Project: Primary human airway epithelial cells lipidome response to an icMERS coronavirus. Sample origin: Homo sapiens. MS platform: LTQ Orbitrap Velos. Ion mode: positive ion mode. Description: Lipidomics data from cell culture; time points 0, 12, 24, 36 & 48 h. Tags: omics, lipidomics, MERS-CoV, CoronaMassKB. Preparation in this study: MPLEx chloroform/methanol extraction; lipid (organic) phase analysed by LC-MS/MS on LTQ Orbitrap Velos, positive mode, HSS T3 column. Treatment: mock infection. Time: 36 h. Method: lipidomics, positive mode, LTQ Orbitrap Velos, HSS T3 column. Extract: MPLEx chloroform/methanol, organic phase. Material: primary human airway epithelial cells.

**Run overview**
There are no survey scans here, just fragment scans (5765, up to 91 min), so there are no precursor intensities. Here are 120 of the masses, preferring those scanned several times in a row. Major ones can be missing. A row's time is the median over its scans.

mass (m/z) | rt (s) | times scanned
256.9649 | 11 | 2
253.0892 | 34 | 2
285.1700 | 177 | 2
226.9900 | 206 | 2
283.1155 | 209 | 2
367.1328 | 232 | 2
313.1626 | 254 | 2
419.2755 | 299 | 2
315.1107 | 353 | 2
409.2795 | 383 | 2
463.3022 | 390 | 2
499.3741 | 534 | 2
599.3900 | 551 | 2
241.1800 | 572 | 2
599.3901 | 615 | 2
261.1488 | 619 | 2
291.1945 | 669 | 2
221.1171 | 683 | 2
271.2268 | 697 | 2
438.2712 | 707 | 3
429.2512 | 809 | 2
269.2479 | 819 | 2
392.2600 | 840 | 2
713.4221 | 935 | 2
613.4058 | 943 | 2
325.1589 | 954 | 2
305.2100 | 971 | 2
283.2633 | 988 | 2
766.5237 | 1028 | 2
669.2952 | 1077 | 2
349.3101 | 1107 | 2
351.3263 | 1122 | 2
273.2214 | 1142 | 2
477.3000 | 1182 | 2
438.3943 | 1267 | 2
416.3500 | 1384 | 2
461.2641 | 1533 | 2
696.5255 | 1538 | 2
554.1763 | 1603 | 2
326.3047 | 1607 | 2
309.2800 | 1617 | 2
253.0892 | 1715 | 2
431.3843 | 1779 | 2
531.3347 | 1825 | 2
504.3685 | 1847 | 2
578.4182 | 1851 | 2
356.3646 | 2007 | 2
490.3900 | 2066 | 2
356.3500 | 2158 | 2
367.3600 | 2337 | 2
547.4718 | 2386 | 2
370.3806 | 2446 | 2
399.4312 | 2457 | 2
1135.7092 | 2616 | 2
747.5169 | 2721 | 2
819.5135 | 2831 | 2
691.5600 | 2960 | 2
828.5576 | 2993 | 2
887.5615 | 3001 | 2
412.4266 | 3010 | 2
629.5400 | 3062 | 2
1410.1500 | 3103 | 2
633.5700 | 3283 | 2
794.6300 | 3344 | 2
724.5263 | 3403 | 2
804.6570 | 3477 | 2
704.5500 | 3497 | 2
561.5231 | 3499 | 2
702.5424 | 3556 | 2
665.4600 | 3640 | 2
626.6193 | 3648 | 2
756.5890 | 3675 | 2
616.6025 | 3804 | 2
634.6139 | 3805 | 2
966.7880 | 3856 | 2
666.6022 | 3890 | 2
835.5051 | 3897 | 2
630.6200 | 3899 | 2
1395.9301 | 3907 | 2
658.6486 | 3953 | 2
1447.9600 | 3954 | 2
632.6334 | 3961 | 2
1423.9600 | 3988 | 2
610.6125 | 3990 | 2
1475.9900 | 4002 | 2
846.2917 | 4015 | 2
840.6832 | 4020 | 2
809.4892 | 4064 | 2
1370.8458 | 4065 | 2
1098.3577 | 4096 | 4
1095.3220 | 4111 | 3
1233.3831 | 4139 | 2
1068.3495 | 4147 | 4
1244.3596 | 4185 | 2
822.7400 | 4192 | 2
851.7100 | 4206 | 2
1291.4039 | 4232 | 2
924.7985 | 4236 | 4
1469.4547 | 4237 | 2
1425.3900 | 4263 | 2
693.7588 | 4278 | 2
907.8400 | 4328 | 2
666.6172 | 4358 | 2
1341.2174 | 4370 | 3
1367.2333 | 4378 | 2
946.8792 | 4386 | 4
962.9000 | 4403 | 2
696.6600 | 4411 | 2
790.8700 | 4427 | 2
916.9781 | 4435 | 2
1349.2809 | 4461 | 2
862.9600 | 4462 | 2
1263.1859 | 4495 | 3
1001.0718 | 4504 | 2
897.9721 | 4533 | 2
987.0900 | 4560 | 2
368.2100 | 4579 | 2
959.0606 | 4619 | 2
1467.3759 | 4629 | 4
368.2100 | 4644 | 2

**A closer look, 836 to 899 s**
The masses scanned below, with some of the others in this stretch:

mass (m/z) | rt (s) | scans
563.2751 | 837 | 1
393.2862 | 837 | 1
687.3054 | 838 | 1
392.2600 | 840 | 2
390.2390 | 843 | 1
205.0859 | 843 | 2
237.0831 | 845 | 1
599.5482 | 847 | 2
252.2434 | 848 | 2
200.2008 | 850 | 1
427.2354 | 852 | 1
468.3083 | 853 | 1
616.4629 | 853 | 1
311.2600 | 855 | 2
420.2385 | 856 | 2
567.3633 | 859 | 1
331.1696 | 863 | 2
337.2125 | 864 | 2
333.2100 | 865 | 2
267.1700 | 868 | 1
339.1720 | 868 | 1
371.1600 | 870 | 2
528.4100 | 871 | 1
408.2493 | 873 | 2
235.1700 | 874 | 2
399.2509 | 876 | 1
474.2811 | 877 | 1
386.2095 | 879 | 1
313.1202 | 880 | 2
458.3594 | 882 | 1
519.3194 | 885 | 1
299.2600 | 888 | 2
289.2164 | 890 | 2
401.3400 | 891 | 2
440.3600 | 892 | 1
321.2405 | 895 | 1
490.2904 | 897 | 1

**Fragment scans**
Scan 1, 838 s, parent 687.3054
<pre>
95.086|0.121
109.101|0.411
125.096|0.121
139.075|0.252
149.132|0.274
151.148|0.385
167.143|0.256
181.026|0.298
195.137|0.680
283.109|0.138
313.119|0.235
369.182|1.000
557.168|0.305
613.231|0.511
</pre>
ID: Fragments with one fitting formula: 151.148 C11H19+, 149.132 C11H17+, 109.101 C8H13+, 95.086 C7H11+. Tentative formulas, best first: C42H43N2O7+ 0.22.

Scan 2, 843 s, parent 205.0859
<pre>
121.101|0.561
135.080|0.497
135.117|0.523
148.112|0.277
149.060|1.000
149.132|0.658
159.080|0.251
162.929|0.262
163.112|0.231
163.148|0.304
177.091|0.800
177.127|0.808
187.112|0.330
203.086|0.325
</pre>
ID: Tentative composition C12H13O3+.

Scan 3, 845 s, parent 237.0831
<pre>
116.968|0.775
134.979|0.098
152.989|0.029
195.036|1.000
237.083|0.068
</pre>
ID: Likely inorganic or metal-containing ion.

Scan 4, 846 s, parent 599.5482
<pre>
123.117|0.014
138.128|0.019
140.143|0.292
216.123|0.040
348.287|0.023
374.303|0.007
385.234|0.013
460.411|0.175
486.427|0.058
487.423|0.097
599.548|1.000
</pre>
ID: C35H67N8+; most likely C35H66N8 as [M+H]+. No structure assigned. Likely class: Organonitrogen compounds.
Peaks: 123.117 = C9H15+; 138.128 = C9H16N+; 140.143 = C9H18N+; 216.123 = C11H14N5+; 348.287 = C18H34N7+; 460.411 = C26H50N7+; 486.427 = C28H52N7+; 487.423 = C27H51N8+; 599.548 = C35H67N8+ precursor
Candidates for C35H66N8 [M+H]+, with the chance of each: 25% CC(C)(C)CC(C)(C)Nc1nc2nc(n1)N(C1CC(C)(C)NC(C)(C)C1)CCCCCCN2C1CC(C)(C)NC(C)(C)C1; 6% Cc1nc(NC2CCCCC2)nc(N(CCCCCCN(C)C2CC(C)(C)NC(C)(C)C2)C2CC(C)(C)NC(C)(C)C2)n1; 69% something else

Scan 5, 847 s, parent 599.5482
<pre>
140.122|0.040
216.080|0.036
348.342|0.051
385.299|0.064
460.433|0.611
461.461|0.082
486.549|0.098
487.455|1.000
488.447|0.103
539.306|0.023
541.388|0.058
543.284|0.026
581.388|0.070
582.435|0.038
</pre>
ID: The ion is C35H67N8+. This scan alone may not settle the call.

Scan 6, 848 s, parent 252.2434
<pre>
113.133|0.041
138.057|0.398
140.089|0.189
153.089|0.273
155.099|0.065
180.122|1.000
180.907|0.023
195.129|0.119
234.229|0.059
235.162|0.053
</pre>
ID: The ion is C15H30N3+. This scan alone may not settle the call. Much of the strong signal is not assigned to this ion.

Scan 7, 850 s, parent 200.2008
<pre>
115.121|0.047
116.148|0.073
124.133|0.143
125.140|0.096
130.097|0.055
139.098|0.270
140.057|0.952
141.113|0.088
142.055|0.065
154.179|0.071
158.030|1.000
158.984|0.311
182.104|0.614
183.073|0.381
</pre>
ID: Tentative composition C12H26NO+. Much of the strong signal is not assigned to this ion.

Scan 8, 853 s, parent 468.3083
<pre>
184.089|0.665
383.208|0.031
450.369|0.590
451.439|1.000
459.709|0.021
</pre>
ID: Tentative composition C22H47NO7P+. Much of the strong signal is not assigned to this ion.

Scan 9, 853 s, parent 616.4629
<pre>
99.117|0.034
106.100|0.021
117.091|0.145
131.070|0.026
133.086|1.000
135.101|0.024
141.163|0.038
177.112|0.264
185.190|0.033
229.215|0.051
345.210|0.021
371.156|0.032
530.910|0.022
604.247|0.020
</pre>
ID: [M+NH4]+ of C30H62O11; a weak lead is CCCCCCCCCCOCCOCCOCCOCCOCCOCCOCCOCCOCCOCCO or something close to it. Likely class: Organooxygen compounds.
Peaks: 117.091 = C6H13O2+; 133.086 = C6H13O3+; 177.112 = C8H17O4+; 229.215 = C14H29O2+

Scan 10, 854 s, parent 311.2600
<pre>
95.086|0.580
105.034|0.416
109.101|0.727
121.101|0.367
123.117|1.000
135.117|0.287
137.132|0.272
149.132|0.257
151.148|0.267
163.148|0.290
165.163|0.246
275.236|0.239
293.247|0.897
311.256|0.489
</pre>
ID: Tentative composition C19H35O3+.
Peaks: 95.086 = C7H11+; 105.034 = C7H5O+; 109.101 = C8H13+; 121.101 = C9H13+; 123.117 = C9H15+; 135.117 = C10H15+; 137.132 = C10H17+; 149.132 = C11H17+; 151.148 = C11H19+; 163.148 = C12H19+; 165.163 = C12H21+; 275.236 = C19H31O+; 293.247 = C19H33O2+; 311.256 = C19H35O3+ precursor

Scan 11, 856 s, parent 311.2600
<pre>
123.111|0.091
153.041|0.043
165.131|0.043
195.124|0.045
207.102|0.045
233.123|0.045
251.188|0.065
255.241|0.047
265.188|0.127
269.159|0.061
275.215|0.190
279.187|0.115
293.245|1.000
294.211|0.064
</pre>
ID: Tentative composition C19H35O3+. This scan alone may not settle the call.

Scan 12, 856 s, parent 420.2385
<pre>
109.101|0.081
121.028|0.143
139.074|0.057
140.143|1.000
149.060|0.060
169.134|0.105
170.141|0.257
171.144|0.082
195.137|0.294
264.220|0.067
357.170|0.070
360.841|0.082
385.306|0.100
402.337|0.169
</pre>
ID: Fragments with one fitting formula: 169.134 C9H17N2O+, 140.143 C9H18N+, 109.101 C8H13+. Tentative formulas, best first: C24H30N5O2+ 0.13.

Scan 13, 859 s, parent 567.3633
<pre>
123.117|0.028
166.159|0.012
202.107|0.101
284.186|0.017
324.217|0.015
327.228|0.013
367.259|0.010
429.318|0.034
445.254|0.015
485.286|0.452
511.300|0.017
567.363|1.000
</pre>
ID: C30H51N2O8+; most likely C30H50N2O8 as [M+H]+. No structure assigned.
Peaks: 123.117 = C9H15+; 202.107 = C9H16NO4+; 429.318 = C24H45O6+; 485.286 = C24H41N2O8+; 567.363 = C30H51N2O8+ precursor

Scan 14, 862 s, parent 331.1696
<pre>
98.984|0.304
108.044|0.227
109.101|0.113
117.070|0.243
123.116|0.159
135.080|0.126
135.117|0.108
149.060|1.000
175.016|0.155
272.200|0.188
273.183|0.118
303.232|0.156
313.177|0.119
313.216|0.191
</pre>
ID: Fragments with one fitting formula: 135.117 C10H15+, 123.116 C9H15+, 117.070 C9H9+, 109.101 C8H13+.

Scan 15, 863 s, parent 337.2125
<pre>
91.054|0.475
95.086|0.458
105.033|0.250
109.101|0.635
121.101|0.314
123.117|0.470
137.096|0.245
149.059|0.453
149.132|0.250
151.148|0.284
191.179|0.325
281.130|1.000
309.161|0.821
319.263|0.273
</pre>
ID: Fragments with one fitting formula: 151.148 C11H19+, 149.132 C11H17+, 123.117 C9H15+, 121.101 C9H13+, 109.101 C8H13+, 95.086 C7H11+, 91.054 C7H7+. Often a marker: 91.054 (benzyl or tropylium); isomers are possible.

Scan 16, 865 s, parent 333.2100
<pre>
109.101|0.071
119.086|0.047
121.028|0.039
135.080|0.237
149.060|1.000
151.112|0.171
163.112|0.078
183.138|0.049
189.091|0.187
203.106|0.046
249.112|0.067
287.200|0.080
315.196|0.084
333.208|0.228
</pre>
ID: Fragments with one fitting formula: 109.101 C8H13+. Tentative formulas, best first: C17H33O4S+ 0.08.

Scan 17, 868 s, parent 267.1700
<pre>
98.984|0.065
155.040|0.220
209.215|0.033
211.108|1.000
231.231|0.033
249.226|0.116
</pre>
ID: Precursor loses C4H8 to 211.108. Tentative formulas, best first: C14H23N2O3+ 0.76. If right, neutral C14H22N2O3, [M+H]+.

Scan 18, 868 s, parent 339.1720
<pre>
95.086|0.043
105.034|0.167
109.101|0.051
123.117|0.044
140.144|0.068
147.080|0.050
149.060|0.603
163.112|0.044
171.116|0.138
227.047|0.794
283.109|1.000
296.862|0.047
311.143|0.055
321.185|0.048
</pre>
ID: Precursor loses C4H8 to 283.109. Fragments with one fitting formula: 171.116 C13H15+, 140.144 C9H18N+, 109.101 C8H13+. Tentative formulas, best first: C18H28O4P+ 0.11.

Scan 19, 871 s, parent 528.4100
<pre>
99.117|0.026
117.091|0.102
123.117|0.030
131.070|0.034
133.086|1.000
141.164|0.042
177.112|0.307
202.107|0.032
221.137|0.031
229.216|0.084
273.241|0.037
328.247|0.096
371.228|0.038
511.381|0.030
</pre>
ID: [M+NH4]+ of C26H54O9; a weak lead is CCCCCCCCCCOCCOCCOCCOCCOCCOCCOCCOCCO or something close to it. Likely class: Organooxygen compounds.
Peaks: 117.091 = C6H13O2+; 133.086 = C6H13O3+; 141.164 = C10H21+; 177.112 = C8H17O4+; 229.216 = C14H29O2+

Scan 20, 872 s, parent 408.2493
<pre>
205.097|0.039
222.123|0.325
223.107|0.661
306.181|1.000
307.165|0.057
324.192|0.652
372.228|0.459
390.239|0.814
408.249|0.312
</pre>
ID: Tentative composition C21H34N3O5+.
Peaks: 222.123 = C11H16N3O2+; 223.107 = C11H15N2O3+; 306.181 = C16H24N3O3+; 307.165 = C16H23N2O4+; 324.192 = C16H26N3O4+; 372.228 = C21H30N3O3+; 390.239 = C21H32N3O4+; 408.249 = C21H34N3O5+ precursor

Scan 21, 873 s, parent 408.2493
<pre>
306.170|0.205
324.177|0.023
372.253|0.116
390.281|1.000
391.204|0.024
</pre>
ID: Tentative composition C21H34N3O5+. This scan alone may not settle the call. Much of the strong signal is not assigned to this ion.

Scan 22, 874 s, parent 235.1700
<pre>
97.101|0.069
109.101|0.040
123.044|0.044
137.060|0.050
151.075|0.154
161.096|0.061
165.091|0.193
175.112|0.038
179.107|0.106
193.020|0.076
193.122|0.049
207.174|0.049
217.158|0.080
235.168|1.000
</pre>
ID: C15H23O2+; most likely C15H22O2 as [M+H]+. No structure assigned.
Peaks: 97.101 = C7H13+; 109.101 = C8H13+; 123.044 = C7H7O2+; 137.060 = C8H9O2+; 151.075 = C9H11O2+; 161.096 = C11H13O+; 165.091 = C10H13O2+; 175.112 = C12H15O+; 179.107 = C11H15O2+; 193.122 = C12H17O2+; 207.174 = C14H23O+; 217.158 = C15H21O+; 235.168 = C15H23O2+ precursor

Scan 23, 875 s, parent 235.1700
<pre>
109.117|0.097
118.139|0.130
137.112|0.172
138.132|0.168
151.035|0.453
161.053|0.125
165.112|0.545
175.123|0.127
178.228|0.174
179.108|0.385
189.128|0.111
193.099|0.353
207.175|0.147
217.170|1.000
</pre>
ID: The ion is C15H23O2+. This scan alone may not settle the call. Much of the strong signal is not assigned to this ion.

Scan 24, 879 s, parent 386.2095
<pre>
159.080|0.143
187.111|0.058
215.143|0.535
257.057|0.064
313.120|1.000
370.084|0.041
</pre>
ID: Tentative formulas, best first: C19H33NO5P+ 0.59. If right, neutral C19H32NO5P, [M+H]+. Assuming C19H33NO5P+: fragments: 313.120 C15H22O5P+, 257.057 C11H14O5P+, 215.143 C15H19O+, 187.111 C13H15O+, 159.080 C11H11O+.

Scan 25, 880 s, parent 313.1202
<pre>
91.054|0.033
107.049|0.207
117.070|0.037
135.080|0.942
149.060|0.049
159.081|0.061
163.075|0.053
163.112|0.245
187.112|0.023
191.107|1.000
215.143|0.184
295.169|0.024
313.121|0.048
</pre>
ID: Precursor loses H3PO4 to 215.143. Tentative formulas, best first: C15H22O5P+ 0.51; C22H17O2+ 0.13; C17H18ClN4+ 0.09. If right, neutral C15H21O5P, [M+H]+. Assuming C15H22O5P+: fragment formulas: 215.143 C15H19O+, 191.107 C12H15O2+, 163.112 C11H15O+, 163.075 C10H11O2+, 159.081 C11H11O+, 149.060 C9H9O2+, 135.080 C9H11O+, 107.049 C7H7O+.

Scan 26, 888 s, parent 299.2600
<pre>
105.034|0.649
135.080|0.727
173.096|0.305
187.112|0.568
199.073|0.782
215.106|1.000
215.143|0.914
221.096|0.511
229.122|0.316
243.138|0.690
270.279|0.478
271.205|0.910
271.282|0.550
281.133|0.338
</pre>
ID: No confident match or formula.

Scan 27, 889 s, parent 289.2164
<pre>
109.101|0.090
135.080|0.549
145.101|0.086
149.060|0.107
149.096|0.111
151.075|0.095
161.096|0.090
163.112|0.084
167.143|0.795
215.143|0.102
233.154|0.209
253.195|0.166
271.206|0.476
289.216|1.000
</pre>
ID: The ion is C19H29O2+.
Peaks: 109.101 = C8H13+; 135.080 = C9H11O+; 145.101 = C11H13+; 149.060 = C9H9O2+; 149.096 = C10H13O+; 151.075 = C9H11O2+; 161.096 = C11H13O+; 163.112 = C11H15O+; 167.143 = C11H19O+; 215.143 = C15H19O+; 233.154 = C15H21O2+; 253.195 = C19H25+; 271.206 = C19H27O+; 289.216 = C19H29O2+ precursor

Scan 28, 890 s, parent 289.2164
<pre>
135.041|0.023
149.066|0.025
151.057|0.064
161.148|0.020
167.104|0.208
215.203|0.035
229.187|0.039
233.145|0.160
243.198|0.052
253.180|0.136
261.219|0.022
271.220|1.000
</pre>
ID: The ion is C19H29O2+. This scan alone may not settle the call. Much of the strong signal is not assigned to this ion.

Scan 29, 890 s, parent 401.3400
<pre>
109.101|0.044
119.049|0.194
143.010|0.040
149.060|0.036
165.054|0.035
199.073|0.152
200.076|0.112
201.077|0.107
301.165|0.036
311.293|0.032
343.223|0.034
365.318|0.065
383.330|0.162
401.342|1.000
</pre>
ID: C27H45O2+; most likely C27H44O2 as [M+H]+. No structure assigned.
Peaks: 109.101 = C8H13+; 119.049 = C8H7O+; 149.060 = C9H9O2+; 311.293 = C20H39O2+; 365.318 = C27H41+; 383.330 = C27H43O+; 401.342 = C27H45O2+ precursor
Candidates, with the chance of each: 34% alfacalcidol, C=C1C(=CC=C2CCCC3(C)C2CCC3C(C)CCCC(C)C)CC(O)CC1O as [M+H]+; 6% 7alpha,25-dihydroxycholesterol, CC(CCCC(C)(C)O)C1CCC2C3C(O)C=C4CC(O)CCC4(C)C3CCC12C as [M+H-H2O]+; 5% cholesta-5,7-dien-3beta,25-diol, CC(CCCC(C)(C)O)C1CCC2C3=CC=C4CC(O)CCC4(C)C3CCC21C as [M+H]+; 5% Cholesta-5,7-diene-1,3-diol, CC(C)CCCC(C)C1CCC2C3=CC=C4CC(O)CC(O)C4(C)C3CCC21C as [M+H]+; 3% C=C1C(O)CC(=CC=C2CCCC3(C)C2CCC3C(C)CCCC(C)C)CC1O as [M+H]+; 47% something else

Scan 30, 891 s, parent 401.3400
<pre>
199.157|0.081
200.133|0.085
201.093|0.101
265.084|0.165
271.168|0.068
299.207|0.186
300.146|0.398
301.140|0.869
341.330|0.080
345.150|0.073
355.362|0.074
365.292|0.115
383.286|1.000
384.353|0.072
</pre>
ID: The ion is C27H45O2+. This scan alone may not settle the call. Much of the strong signal is not assigned to this ion.

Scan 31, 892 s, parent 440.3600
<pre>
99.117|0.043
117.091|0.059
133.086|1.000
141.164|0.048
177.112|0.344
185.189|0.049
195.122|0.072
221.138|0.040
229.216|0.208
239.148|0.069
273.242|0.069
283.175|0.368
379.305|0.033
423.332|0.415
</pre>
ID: C22H50NO7+; most likely C22H46O7 as [M+NH4]+. No structure assigned. Likely class: Organooxygen compounds.
Peaks: 99.117 = C7H15+; 117.091 = C6H13O2+; 133.086 = C6H13O3+; 141.164 = C10H21+; 177.112 = C8H17O4+; 185.189 = C12H25O+; 195.122 = C8H19O5+; 221.138 = C10H21O5+; 229.216 = C14H29O2+; 239.148 = C10H23O6+; 283.175 = C12H27O7+; 423.332 = C22H47O7+
Candidates for C22H46O7 [M+NH4]+, with the chance of each: 48% CCCCCCCCCCOCCOCCOCCOCCOCCOCCO; 5% CC(C)CCCCCCCOCCOCCOCCOCCOCCOCCO; 47% something else

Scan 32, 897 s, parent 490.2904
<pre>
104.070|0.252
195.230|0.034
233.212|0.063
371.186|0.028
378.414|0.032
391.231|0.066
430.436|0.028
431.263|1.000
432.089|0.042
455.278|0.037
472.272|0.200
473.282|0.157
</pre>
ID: Tentative composition C22H46NNaO7P+. Another ion of the same compound would help confirm this. Much of the strong signal is not assigned to this ion.

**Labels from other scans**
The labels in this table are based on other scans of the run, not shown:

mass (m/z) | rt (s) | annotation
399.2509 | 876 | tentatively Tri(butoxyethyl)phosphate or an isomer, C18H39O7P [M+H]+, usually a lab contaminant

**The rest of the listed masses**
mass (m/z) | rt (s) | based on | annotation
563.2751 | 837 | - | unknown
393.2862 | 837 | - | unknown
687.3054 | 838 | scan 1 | unknown
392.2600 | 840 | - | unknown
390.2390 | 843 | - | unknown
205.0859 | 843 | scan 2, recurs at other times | tentatively C12H13O3+ (perhaps background, or a peak's tail)
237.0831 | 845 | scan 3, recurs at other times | probably an inorganic or metal-containing ion (perhaps background, or a peak's tail)
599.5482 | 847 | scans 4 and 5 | probably C35H66N8 [M+H]+
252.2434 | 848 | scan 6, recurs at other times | probably C15H30N3+ (the spectrum may be mixed) (perhaps background, or a peak's tail)
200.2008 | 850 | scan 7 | tentatively C12H26NO+ (the spectrum may be mixed)
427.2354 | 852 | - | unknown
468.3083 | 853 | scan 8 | tentatively C22H47NO7P+ (the spectrum may be mixed)
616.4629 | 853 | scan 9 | tentatively CCCCCCCCCCOCCOCCOCCOCCOCCOCCOCCOCCOCCOCCO or an isomer, C30H62O11 [M+NH4]+, usually a lab contaminant
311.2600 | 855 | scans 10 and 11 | tentatively C19H35O3+
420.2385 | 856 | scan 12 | unknown
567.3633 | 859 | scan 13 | probably C30H50N2O8 [M+H]+
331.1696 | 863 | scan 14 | unknown
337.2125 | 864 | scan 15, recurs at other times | unknown (perhaps background, or a peak's tail)
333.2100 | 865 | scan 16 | unknown
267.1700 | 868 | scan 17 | unknown
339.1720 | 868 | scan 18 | unknown
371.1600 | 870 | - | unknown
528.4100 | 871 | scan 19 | tentatively CCCCCCCCCCOCCOCCOCCOCCOCCOCCOCCOCCO or an isomer, C26H54O9 [M+NH4]+, usually a lab contaminant
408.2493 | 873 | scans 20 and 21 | tentatively C21H34N3O5+
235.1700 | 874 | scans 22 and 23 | probably C15H22O2 [M+H]+
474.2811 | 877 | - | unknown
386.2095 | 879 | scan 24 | unknown
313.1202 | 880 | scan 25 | unknown
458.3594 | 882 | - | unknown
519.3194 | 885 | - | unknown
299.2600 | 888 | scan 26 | unknown
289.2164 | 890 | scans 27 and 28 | C19H29O2+
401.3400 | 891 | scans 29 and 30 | probably C27H44O2 [M+H]+
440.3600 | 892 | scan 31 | probably C22H46O7 [M+NH4]+
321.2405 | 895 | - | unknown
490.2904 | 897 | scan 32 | tentatively C22H46NNaO7P+ (the spectrum may be mixed)